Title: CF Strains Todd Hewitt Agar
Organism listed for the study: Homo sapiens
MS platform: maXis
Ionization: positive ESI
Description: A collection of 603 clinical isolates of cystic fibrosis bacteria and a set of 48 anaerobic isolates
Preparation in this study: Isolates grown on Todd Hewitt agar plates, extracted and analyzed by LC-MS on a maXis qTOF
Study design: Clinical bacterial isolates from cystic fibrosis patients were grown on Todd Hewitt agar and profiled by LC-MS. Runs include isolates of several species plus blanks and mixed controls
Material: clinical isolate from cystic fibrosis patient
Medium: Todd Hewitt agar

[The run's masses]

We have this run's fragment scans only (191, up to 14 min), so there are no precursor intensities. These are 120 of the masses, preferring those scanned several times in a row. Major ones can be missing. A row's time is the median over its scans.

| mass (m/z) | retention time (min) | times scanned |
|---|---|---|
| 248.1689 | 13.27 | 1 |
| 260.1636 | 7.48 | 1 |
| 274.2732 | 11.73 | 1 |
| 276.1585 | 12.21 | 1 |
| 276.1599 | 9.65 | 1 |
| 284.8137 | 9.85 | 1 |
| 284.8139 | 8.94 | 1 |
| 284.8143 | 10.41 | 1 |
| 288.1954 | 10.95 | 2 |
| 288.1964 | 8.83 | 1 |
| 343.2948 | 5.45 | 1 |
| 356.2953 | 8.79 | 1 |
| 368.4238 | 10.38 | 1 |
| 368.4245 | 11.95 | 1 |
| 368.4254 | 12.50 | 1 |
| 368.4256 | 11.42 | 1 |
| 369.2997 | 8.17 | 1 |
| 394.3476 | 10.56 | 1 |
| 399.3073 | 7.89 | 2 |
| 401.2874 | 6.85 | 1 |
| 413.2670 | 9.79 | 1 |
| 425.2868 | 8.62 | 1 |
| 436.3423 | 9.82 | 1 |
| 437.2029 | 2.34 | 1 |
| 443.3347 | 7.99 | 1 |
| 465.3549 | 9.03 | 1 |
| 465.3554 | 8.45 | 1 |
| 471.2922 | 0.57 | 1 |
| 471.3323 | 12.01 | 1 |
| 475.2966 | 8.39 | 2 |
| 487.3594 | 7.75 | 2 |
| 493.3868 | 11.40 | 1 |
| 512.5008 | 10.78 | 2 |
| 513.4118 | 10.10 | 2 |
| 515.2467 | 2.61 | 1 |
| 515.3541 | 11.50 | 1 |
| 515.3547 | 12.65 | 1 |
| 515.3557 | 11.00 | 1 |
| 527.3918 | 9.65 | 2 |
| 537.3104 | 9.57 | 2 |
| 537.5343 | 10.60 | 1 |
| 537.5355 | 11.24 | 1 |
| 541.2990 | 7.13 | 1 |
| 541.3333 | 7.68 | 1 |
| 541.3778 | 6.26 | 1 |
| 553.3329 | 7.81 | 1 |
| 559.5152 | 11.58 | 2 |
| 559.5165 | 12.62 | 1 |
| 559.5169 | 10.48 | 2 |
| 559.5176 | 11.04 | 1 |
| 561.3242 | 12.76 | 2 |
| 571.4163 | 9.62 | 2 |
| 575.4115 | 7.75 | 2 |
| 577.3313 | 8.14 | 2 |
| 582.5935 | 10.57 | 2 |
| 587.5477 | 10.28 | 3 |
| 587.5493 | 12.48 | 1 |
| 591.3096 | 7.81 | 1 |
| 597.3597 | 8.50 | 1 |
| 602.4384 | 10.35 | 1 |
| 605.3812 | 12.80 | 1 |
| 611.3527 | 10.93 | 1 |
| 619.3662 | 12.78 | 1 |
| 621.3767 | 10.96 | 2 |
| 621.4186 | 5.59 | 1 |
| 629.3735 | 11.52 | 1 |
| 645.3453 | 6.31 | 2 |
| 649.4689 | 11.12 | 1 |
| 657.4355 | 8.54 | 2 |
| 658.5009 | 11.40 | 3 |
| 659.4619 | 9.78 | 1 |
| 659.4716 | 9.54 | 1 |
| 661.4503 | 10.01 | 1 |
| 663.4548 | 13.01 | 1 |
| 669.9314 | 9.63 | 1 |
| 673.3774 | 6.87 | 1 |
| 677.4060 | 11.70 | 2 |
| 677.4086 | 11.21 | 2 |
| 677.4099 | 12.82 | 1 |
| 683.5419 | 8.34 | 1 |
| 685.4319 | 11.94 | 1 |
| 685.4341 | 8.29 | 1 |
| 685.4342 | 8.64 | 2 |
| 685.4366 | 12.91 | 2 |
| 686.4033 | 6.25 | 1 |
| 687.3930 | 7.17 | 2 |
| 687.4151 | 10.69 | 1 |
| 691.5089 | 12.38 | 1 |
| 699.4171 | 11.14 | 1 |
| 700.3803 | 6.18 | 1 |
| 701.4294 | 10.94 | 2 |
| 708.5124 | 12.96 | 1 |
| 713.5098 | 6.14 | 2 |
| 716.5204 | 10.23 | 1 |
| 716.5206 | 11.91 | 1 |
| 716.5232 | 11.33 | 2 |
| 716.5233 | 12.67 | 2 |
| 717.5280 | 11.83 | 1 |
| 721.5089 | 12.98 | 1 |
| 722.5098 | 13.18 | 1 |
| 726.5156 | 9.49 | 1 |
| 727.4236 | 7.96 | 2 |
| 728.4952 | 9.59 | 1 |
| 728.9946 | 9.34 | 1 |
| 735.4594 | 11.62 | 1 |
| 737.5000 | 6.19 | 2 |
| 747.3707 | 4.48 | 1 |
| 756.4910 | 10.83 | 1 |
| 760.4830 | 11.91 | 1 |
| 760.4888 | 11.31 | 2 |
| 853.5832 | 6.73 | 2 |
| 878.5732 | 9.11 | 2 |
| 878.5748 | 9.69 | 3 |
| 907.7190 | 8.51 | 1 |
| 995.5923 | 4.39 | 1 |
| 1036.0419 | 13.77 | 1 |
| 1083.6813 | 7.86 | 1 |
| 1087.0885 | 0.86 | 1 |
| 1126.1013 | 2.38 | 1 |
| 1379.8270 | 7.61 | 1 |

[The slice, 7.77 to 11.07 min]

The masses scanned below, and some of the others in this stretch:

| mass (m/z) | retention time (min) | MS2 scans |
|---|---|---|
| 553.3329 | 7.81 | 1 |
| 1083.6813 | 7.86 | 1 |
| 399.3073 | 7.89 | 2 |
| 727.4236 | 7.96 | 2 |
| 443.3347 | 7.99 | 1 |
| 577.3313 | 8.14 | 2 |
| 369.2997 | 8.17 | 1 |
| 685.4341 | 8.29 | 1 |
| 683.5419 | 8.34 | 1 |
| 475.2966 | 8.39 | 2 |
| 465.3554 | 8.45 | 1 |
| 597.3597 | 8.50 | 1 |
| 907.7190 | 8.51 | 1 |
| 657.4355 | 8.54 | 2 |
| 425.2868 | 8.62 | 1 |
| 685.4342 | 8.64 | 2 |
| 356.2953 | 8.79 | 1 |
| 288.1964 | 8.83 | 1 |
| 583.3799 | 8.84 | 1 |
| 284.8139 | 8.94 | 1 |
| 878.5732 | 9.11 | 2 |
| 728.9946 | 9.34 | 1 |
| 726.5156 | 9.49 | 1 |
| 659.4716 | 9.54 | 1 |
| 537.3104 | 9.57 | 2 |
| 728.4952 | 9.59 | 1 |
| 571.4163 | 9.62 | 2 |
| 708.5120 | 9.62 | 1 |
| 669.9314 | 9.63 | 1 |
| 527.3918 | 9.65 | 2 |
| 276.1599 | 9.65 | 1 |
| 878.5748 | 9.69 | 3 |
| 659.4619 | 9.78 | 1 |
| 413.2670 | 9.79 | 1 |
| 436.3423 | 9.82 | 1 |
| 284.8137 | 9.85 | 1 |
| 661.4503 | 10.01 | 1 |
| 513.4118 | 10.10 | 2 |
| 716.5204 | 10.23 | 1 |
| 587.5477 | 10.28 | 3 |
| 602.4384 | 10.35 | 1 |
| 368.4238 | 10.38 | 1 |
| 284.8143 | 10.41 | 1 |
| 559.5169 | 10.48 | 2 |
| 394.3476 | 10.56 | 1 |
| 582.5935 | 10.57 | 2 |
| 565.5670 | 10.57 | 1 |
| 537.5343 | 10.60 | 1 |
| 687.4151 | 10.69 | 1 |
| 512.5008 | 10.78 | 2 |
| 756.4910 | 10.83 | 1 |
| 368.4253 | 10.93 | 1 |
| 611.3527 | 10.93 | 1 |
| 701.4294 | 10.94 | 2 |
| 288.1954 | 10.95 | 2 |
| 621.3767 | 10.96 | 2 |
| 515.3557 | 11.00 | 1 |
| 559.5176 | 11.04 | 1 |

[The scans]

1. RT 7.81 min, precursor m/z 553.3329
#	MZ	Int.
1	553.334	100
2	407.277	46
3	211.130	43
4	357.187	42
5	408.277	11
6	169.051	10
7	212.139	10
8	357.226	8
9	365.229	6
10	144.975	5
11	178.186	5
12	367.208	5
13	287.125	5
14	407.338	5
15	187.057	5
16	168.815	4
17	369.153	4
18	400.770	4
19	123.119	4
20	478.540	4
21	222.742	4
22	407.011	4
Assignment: Ion C28H50NaO9+, likely [M+Na]+ of C28H50O9; structure open. Confidence 0.91. Likely class: Fatty Acyls. A better scan would help confirm this.
Annotated peaks:
- 144.975: C4HO6+
- 187.057: C6H12NaO5+
- 211.130: C10H20NaO3+
- 369.153: C16H26NaO8+
- 407.277: C22H40NaO5+
- 407.338: C22H47O6+
- 553.334: C28H50NaO9+ precursor
Chance of each structure for C28H50O9 [M+Na]+:
- 0.11 CCCCCCC=CCC(CC(=O)OC(CCCCCCC)CC(=O)O)OC1OC(C)C(O)C(O)C1O
- 0.10 CCCCCCCC=CC(CC(=O)O)OC(=O)CC(CCCCCCC)OC1OC(C)C(O)C(O)C1O (in silico)
- 0.79 something else

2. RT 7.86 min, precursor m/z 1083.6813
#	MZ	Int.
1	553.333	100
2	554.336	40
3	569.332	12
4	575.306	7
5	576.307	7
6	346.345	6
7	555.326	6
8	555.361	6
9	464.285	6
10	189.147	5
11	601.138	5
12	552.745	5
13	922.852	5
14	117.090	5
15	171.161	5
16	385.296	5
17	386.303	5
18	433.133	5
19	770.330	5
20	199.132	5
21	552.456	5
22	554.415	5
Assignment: Appears at about the same time as scan 1, and together they fit one molecule, C28H50O9, as [M+Na]+ there and [2M+Na]+ here. That would make the ion C56H100NaO18+.

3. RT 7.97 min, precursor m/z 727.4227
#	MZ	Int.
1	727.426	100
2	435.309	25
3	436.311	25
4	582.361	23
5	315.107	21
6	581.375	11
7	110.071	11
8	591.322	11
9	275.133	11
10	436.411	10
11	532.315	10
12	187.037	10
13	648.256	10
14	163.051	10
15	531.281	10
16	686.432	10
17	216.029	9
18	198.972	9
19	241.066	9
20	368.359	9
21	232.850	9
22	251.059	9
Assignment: Tentative composition C36H64NaO13+. A better scan would help confirm this.

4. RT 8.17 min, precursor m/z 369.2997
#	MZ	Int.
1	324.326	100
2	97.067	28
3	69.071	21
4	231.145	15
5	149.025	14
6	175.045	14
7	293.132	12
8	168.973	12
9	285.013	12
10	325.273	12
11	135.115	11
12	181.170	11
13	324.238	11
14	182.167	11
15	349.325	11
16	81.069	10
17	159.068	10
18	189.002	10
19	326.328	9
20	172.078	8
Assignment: Tentative composition C22H41O4+. Much of the strong signal is not assigned to this ion.

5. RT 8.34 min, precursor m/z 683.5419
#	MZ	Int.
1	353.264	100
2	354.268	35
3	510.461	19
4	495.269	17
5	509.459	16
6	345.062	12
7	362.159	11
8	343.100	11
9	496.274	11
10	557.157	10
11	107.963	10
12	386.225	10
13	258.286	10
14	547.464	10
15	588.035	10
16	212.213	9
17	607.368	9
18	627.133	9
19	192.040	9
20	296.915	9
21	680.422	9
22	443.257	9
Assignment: The ion is C38H76NaO8+. A better scan would help confirm this. Confidence 0.96.
Annotated peaks:
- 443.257: C21H40NaO8+
- 509.459: C32H61O4+
- 547.464: C33H64NaO4+

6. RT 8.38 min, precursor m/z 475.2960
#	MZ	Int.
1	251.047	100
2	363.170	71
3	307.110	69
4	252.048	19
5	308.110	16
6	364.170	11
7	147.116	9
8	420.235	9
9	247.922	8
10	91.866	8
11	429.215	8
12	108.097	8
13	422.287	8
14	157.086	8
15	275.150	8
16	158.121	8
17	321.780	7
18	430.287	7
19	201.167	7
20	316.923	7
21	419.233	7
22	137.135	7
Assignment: Tentative composition C28H44O4P+. A better scan would help confirm this.

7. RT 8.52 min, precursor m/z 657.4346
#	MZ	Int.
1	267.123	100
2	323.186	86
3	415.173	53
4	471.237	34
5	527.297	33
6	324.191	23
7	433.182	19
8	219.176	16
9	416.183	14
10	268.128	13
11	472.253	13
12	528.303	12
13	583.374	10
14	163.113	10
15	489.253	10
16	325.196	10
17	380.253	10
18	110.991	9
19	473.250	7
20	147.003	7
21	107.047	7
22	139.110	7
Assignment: Tentatively CC(C)(C)c1cc(CCC(=O)OCC(CO)(CO)COC(=O)CCc2cc(C(C)(C)C)c(O)c(C(C)(C)C)c2)cc(C(C)(C)C)c1O (C39H60O8, [M+H]+). Confidence 0.60. Likely class: Benzene and substituted derivatives.
Annotated peaks:
- 107.047: C7H7O+
- 267.123: C14H19O5+
- 323.186: C18H27O5+
- 415.173: C23H27O7+
- 433.182: C23H29O8+
- 471.237: C27H35O7+
- 473.250: C27H37O7+
- 527.297: C31H43O7+
Chance of each structure for C39H60O8 [M+H]+:
- 0.60 CC(C)(C)c1cc(CCC(=O)OCC(CO)(CO)COC(=O)CCc2cc(C(C)(C)C)c(O)c(C(C)(C)C)c2)cc(C(C)(C)C)c1O
- 0.07 CC(C)(C)c1cc(CCC(=O)OCC(C)(COC(=O)CCc2cc(C(C)(C)C)c(O)c(C(C)(C)C)c2)C(O)O)cc(C(C)(C)C)c1O
- 0.33 something else

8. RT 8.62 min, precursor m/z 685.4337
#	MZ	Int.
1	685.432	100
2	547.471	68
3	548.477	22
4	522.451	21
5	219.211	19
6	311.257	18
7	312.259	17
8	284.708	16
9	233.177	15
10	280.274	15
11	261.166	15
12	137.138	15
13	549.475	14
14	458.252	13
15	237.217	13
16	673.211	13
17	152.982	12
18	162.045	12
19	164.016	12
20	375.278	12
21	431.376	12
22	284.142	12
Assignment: The ion is C42H63NaO4P+. This ion alone may not settle the call. Much of the strong signal is not assigned to this ion.

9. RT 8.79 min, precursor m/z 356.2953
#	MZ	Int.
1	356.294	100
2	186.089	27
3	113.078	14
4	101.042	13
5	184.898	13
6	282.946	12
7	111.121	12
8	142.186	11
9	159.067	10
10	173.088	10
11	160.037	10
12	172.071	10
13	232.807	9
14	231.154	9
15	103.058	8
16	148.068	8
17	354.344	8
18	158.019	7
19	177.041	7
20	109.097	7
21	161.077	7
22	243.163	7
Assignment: Tentative composition C24H38NO+. A better scan would help confirm this. Much of the strong signal is not assigned to this ion.

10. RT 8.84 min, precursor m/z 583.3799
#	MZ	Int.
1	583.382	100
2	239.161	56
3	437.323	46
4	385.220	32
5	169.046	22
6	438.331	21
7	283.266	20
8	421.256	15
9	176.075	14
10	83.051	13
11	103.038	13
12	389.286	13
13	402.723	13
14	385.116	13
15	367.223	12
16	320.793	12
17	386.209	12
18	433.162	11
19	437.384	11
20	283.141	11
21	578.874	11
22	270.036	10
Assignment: Precursor loses C6H10O4 to 437.323. Fragments with one fitting formula: 103.038 C4H7O3+.

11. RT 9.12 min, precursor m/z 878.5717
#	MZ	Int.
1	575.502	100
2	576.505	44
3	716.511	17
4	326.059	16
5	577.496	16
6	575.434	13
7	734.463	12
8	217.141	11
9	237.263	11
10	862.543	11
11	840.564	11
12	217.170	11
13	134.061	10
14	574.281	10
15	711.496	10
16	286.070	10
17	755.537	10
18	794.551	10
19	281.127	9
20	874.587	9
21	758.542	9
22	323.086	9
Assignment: Tentative composition C45H85NO13P+. Confidence 0.60.
Annotated peaks:
- 281.127: C15H22O3P+
- 575.502: C37H67O4+
- 711.496: C40H72O8P+
- 794.551: C41H81NO11P+ loss of C4H4O2
- 840.564: C42H83NO13P+ loss of C3H2
- 862.543: C44H81NO13P+ loss of CH4

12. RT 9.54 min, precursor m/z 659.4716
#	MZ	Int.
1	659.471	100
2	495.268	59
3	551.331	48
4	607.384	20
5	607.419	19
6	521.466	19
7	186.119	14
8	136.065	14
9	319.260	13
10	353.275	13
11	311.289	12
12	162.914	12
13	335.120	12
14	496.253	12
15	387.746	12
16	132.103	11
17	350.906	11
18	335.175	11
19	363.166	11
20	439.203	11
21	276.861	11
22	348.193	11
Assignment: Tentative composition C34H68NaO10+. This ion alone may not settle the call. Much of the strong signal is not assigned to this ion.

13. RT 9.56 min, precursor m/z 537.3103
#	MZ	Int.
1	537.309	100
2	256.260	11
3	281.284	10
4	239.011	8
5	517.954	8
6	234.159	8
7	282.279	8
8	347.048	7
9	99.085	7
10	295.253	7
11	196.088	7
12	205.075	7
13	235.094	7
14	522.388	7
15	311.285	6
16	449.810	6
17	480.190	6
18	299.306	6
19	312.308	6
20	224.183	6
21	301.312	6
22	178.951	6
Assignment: Tentative composition C31H47NaO4P+. This ion alone may not settle the call.

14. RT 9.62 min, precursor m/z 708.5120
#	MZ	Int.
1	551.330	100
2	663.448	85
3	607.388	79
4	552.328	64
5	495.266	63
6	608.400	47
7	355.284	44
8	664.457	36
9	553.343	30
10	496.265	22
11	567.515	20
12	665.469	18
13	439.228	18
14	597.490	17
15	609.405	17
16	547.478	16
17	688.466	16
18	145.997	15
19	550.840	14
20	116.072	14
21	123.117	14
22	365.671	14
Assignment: Fragments with one fitting formula: 123.117 C9H15+.

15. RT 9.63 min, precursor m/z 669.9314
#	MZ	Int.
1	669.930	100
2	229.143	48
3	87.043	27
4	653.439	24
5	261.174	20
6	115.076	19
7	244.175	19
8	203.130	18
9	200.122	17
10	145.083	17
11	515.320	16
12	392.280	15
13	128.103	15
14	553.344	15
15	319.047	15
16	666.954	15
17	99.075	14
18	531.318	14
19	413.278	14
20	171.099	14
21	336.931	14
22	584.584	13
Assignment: Fragments with one fitting formula: 115.076 C6H11O2+, 87.043 C4H7O2+.

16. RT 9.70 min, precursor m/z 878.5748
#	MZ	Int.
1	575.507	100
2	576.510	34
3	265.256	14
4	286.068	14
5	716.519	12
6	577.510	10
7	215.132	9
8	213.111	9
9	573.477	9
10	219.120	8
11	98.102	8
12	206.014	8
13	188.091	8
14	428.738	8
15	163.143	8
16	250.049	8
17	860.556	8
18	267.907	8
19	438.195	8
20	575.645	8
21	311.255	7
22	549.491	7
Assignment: Ion C45H85NO13P+, likely [M+H]+ of C45H84NO13P; structure open. Confidence 0.98. Likely class: Glycerophospholipids.
Annotated peaks:
- 188.091: C8H14NO4+
- 213.111: C11H17O4+
- 250.049: C15H8NO3+
- 311.255: C19H35O3+
- 575.645: C41H83+
- 716.519: C39H75NO8P+
- 860.556: C45H83NO12P+ loss of H2O
Chance of each structure for C45H84NO13P [M+H]+:
- 0.12 CCCCCCC=CCCCCCCCC(=O)OCC(COP(=O)(O)OCCNCC1(O)OCC(O)C(O)C1O)OC(=O)CCCCCCCC=CCCCCCCCC (in silico)
- 0.05 CCCCCCC=CCCCCCCCC(=O)OC(COC(=O)CCCCCCCC=CCCCCCCCC)COP(=O)(O)OCCNCC1(O)OCC(O)C(O)C1O (in silico)
- 0.83 something else

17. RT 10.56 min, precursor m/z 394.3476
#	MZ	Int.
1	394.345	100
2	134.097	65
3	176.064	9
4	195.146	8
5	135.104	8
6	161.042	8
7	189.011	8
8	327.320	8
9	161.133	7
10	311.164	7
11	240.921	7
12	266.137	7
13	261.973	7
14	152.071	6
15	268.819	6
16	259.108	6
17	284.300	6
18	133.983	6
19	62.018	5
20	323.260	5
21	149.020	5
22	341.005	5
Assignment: Ion C28H44N+, likely [M+H]+ of C28H43N; structure open. A better scan would help confirm this. Confidence 0.91.
Annotated peaks:
- 134.097: C9H12N+
- 161.133: C12H17+
- 394.345: C28H44N+ precursor

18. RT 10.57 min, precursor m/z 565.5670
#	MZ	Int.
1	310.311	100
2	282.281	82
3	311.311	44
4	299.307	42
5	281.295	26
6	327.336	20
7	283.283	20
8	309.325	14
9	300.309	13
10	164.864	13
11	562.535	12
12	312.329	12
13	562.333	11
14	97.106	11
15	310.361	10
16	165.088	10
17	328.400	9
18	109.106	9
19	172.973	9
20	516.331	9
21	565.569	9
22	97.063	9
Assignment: [M+H]+ of C36H72N2O2; a weak lead is N-[2-(hexadecanoylamino)ethyl]octadecanamide, CCCCCCCCCCCCCCCCCC(=O)NCCNC(=O)CCCCCCCCCCCCCCC or something close to it. A better scan would help confirm this. Confidence 0.69.
Annotated peaks:
- 97.063: C6H9O+
- 281.295: C18H37N2+
- 282.281: C18H36NO+
- 309.325: C20H41N2+
- 310.311: C20H40NO+
- 327.336: C20H43N2O+
- 565.569: C36H73N2O2+ precursor

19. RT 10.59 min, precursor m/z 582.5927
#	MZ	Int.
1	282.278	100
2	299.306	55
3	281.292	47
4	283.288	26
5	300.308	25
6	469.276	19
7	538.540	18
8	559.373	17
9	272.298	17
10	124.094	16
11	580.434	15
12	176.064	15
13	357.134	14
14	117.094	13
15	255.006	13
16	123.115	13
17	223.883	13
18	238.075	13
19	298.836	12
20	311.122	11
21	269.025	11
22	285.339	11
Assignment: Comes out with scan 18, and the two masses fit one molecule, C36H72N2O2, as [M+H]+ there and [M+NH4]+ here. The ion is then C36H76N3O2+.

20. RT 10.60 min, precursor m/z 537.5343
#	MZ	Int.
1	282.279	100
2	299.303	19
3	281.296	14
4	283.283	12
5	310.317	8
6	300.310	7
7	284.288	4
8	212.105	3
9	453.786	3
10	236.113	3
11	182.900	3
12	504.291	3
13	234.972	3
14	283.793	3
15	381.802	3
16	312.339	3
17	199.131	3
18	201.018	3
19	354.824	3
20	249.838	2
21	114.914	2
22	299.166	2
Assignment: Ion C34H69N2O2+, likely [M+H]+ of C34H68N2O2; structure open. A better scan would help confirm this. Confidence 0.77.
Annotated peaks:
- 281.296: C18H37N2+
- 282.279: C18H36NO+
- 299.303: C18H39N2O+
Chance of each structure for C34H68N2O2 [M+H]+:
- 0.28 N-[2-(hexadecanoylamino)ethyl]hexadecanamide, CCCCCCCCCCCCCCCC(=O)NCCNC(=O)CCCCCCCCCCCCCCC
- 0.03 2-hexyl-N-[2-(2-hexyldecanoylamino)ethyl]decanamide, CCCCCCCCC(CCCCCC)C(=O)NCCNC(=O)C(CCCCCC)CCCCCCCC
- 0.69 something else

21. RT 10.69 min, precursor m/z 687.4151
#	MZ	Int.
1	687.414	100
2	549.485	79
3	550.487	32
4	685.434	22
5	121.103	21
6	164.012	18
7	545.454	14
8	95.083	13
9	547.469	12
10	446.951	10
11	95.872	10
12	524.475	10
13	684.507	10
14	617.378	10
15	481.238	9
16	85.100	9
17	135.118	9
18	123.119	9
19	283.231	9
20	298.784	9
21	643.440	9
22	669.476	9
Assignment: Fragments with one fitting formula: 135.118 C10H15+, 85.100 C6H13+.

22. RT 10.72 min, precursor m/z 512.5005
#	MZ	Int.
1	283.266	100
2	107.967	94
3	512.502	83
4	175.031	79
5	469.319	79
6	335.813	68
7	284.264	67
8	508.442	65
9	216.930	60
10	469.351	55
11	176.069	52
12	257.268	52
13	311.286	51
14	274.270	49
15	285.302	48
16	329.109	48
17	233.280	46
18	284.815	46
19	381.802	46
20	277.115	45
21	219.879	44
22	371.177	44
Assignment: Tentative composition C32H66NO3+. A better scan would help confirm this. Much of the strong signal is not assigned to this ion.

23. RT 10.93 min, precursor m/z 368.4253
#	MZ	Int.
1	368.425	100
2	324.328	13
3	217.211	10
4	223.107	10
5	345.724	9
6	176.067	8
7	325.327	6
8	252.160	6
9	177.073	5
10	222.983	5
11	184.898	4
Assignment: Tentative composition C25H54N+.

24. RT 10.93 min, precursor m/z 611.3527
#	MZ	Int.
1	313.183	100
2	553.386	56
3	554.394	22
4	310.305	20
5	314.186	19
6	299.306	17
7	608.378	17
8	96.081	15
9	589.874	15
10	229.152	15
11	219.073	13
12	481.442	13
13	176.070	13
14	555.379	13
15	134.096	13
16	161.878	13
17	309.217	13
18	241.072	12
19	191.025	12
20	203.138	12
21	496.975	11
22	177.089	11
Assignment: Fragments with one fitting formula: 134.096 C9H12N+, 96.081 C6H10N+.

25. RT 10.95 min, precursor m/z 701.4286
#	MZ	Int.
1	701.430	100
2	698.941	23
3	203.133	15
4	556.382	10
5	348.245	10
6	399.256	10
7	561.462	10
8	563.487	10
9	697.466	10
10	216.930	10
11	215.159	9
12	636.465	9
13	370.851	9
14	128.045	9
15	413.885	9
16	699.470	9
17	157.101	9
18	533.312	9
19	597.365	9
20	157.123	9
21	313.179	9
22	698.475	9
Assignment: Tentative composition C40H61O10+. A better scan would help confirm this.

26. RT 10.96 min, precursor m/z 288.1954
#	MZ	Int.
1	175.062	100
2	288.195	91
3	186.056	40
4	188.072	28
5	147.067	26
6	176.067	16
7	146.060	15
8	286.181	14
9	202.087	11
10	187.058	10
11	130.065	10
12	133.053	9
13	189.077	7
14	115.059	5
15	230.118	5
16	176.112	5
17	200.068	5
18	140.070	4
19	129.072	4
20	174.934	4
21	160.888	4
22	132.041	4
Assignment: The ion is C18H26NO2+. Confidence 1.00. Likely class: Quinolines and derivatives.
Annotated peaks:
- 130.065: C9H8N+
- 140.070: C7H10NO2+
- 146.060: C9H8NO+
- 188.072: C11H10NO2+
- 230.118: C14H16NO2+ loss of C4H10
- 288.195: C18H26NO2+ precursor

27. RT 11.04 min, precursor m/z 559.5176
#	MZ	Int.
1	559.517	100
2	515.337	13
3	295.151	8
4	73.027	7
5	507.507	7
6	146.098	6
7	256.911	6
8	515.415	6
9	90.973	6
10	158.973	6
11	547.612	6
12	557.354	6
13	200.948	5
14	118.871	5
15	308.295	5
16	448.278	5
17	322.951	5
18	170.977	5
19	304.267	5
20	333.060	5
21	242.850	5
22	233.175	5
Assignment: Tentative composition C34H68N2NaO2+. This ion alone may not settle the call.

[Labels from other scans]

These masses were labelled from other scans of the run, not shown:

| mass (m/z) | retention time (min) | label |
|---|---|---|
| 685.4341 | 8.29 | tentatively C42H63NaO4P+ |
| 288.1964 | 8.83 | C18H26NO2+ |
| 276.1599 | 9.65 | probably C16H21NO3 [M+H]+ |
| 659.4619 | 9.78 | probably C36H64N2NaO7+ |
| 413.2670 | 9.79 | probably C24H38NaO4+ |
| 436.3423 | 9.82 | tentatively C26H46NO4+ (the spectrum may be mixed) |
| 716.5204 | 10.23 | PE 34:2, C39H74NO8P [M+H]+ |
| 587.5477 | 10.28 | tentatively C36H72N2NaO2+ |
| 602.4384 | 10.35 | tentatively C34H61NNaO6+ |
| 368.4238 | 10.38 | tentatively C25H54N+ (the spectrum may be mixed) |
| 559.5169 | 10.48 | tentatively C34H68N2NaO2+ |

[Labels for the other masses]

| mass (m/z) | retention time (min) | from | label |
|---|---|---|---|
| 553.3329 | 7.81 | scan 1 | probably C28H50O9 [M+Na]+ |
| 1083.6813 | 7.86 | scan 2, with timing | probably [2M+Na]+ of the molecule that gives 553.3329 (C28H50O9) |
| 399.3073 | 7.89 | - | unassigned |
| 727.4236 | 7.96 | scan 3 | tentatively C36H64NaO13+ |
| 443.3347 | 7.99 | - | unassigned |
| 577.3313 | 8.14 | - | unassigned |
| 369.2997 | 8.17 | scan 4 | tentatively C22H41O4+ (the spectrum may be mixed) |
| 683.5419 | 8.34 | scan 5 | probably C38H76NaO8+ |
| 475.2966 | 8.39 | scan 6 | tentatively C28H44O4P+ |
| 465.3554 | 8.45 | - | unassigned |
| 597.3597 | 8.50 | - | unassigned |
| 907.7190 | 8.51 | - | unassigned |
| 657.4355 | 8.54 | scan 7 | tentatively CC(C)(C)c1cc(CCC(=O)OCC(CO)(CO)COC(=O)CCc2cc(C(C)(C)C)c(O)c(C(C)(C)C)c2)cc(C(C)(C)C)c1O, C39H60O8 [M+H]+, usually a lab contaminant |
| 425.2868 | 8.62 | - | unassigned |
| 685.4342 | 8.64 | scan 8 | probably C42H63NaO4P+ (the spectrum may be mixed) |
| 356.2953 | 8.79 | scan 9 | tentatively C24H38NO+ (the spectrum may be mixed) |
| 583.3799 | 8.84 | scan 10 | unassigned |
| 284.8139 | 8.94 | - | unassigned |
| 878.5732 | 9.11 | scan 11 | tentatively C45H85NO13P+ |
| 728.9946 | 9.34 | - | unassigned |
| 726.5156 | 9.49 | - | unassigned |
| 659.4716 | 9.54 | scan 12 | tentatively C34H68NaO10+ (the spectrum may be mixed), in a PEG-type series, so probably a contaminant |
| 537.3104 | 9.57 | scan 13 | tentatively C31H47NaO4P+ |
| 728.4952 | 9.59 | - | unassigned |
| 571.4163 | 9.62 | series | likely an ethoxylated polymer, one of a series with steps of C2H4O |
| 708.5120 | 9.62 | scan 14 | unassigned |
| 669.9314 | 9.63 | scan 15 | unassigned |
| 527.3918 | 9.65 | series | likely an ethoxylated polymer, one of a series with steps of C2H4O |
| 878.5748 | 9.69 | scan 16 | probably C45H84NO13P [M+H]+ |
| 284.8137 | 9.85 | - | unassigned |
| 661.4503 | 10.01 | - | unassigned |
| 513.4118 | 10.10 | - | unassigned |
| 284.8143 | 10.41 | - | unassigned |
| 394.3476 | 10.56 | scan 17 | probably C28H43N [M+H]+ |
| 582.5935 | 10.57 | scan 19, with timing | probably [M+NH4]+ of the molecule that gives 565.5670 (tentatively N-[2-(hexadecanoylamino)ethyl]octadecanamide or an isomer), usually a lab contaminant |
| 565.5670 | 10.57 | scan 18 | tentatively N-[2-(hexadecanoylamino)ethyl]octadecanamide or an isomer, C36H72N2O2 [M+H]+, usually a lab contaminant |
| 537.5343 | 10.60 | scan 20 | probably C34H68N2O2 [M+H]+ |
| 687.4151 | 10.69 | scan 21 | unassigned |
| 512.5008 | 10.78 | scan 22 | tentatively C32H66NO3+ (the spectrum may be mixed) |
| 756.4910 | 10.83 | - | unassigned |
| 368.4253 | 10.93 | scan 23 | tentatively C25H54N+ |
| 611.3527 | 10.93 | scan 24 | unassigned |
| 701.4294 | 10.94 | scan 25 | tentatively C40H61O10+ |
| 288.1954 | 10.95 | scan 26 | C18H26NO2+ |
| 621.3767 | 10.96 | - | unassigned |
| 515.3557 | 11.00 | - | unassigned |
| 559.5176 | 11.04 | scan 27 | tentatively C34H68N2NaO2+ |

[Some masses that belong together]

- At 7.81 min, 2 masses probably come from one molecule, C28H50O9: 553.3329 [M+Na]+ and 1083.6813 [2M+Na]+.
- At 10.57 min, 2 masses probably come from one molecule, tentatively N-[2-(hexadecanoylamino)ethyl]octadecanamide or an isomer (C36H72N2O2), usually a lab contaminant: 565.5670 [M+H]+ and 582.5935 [M+NH4]+.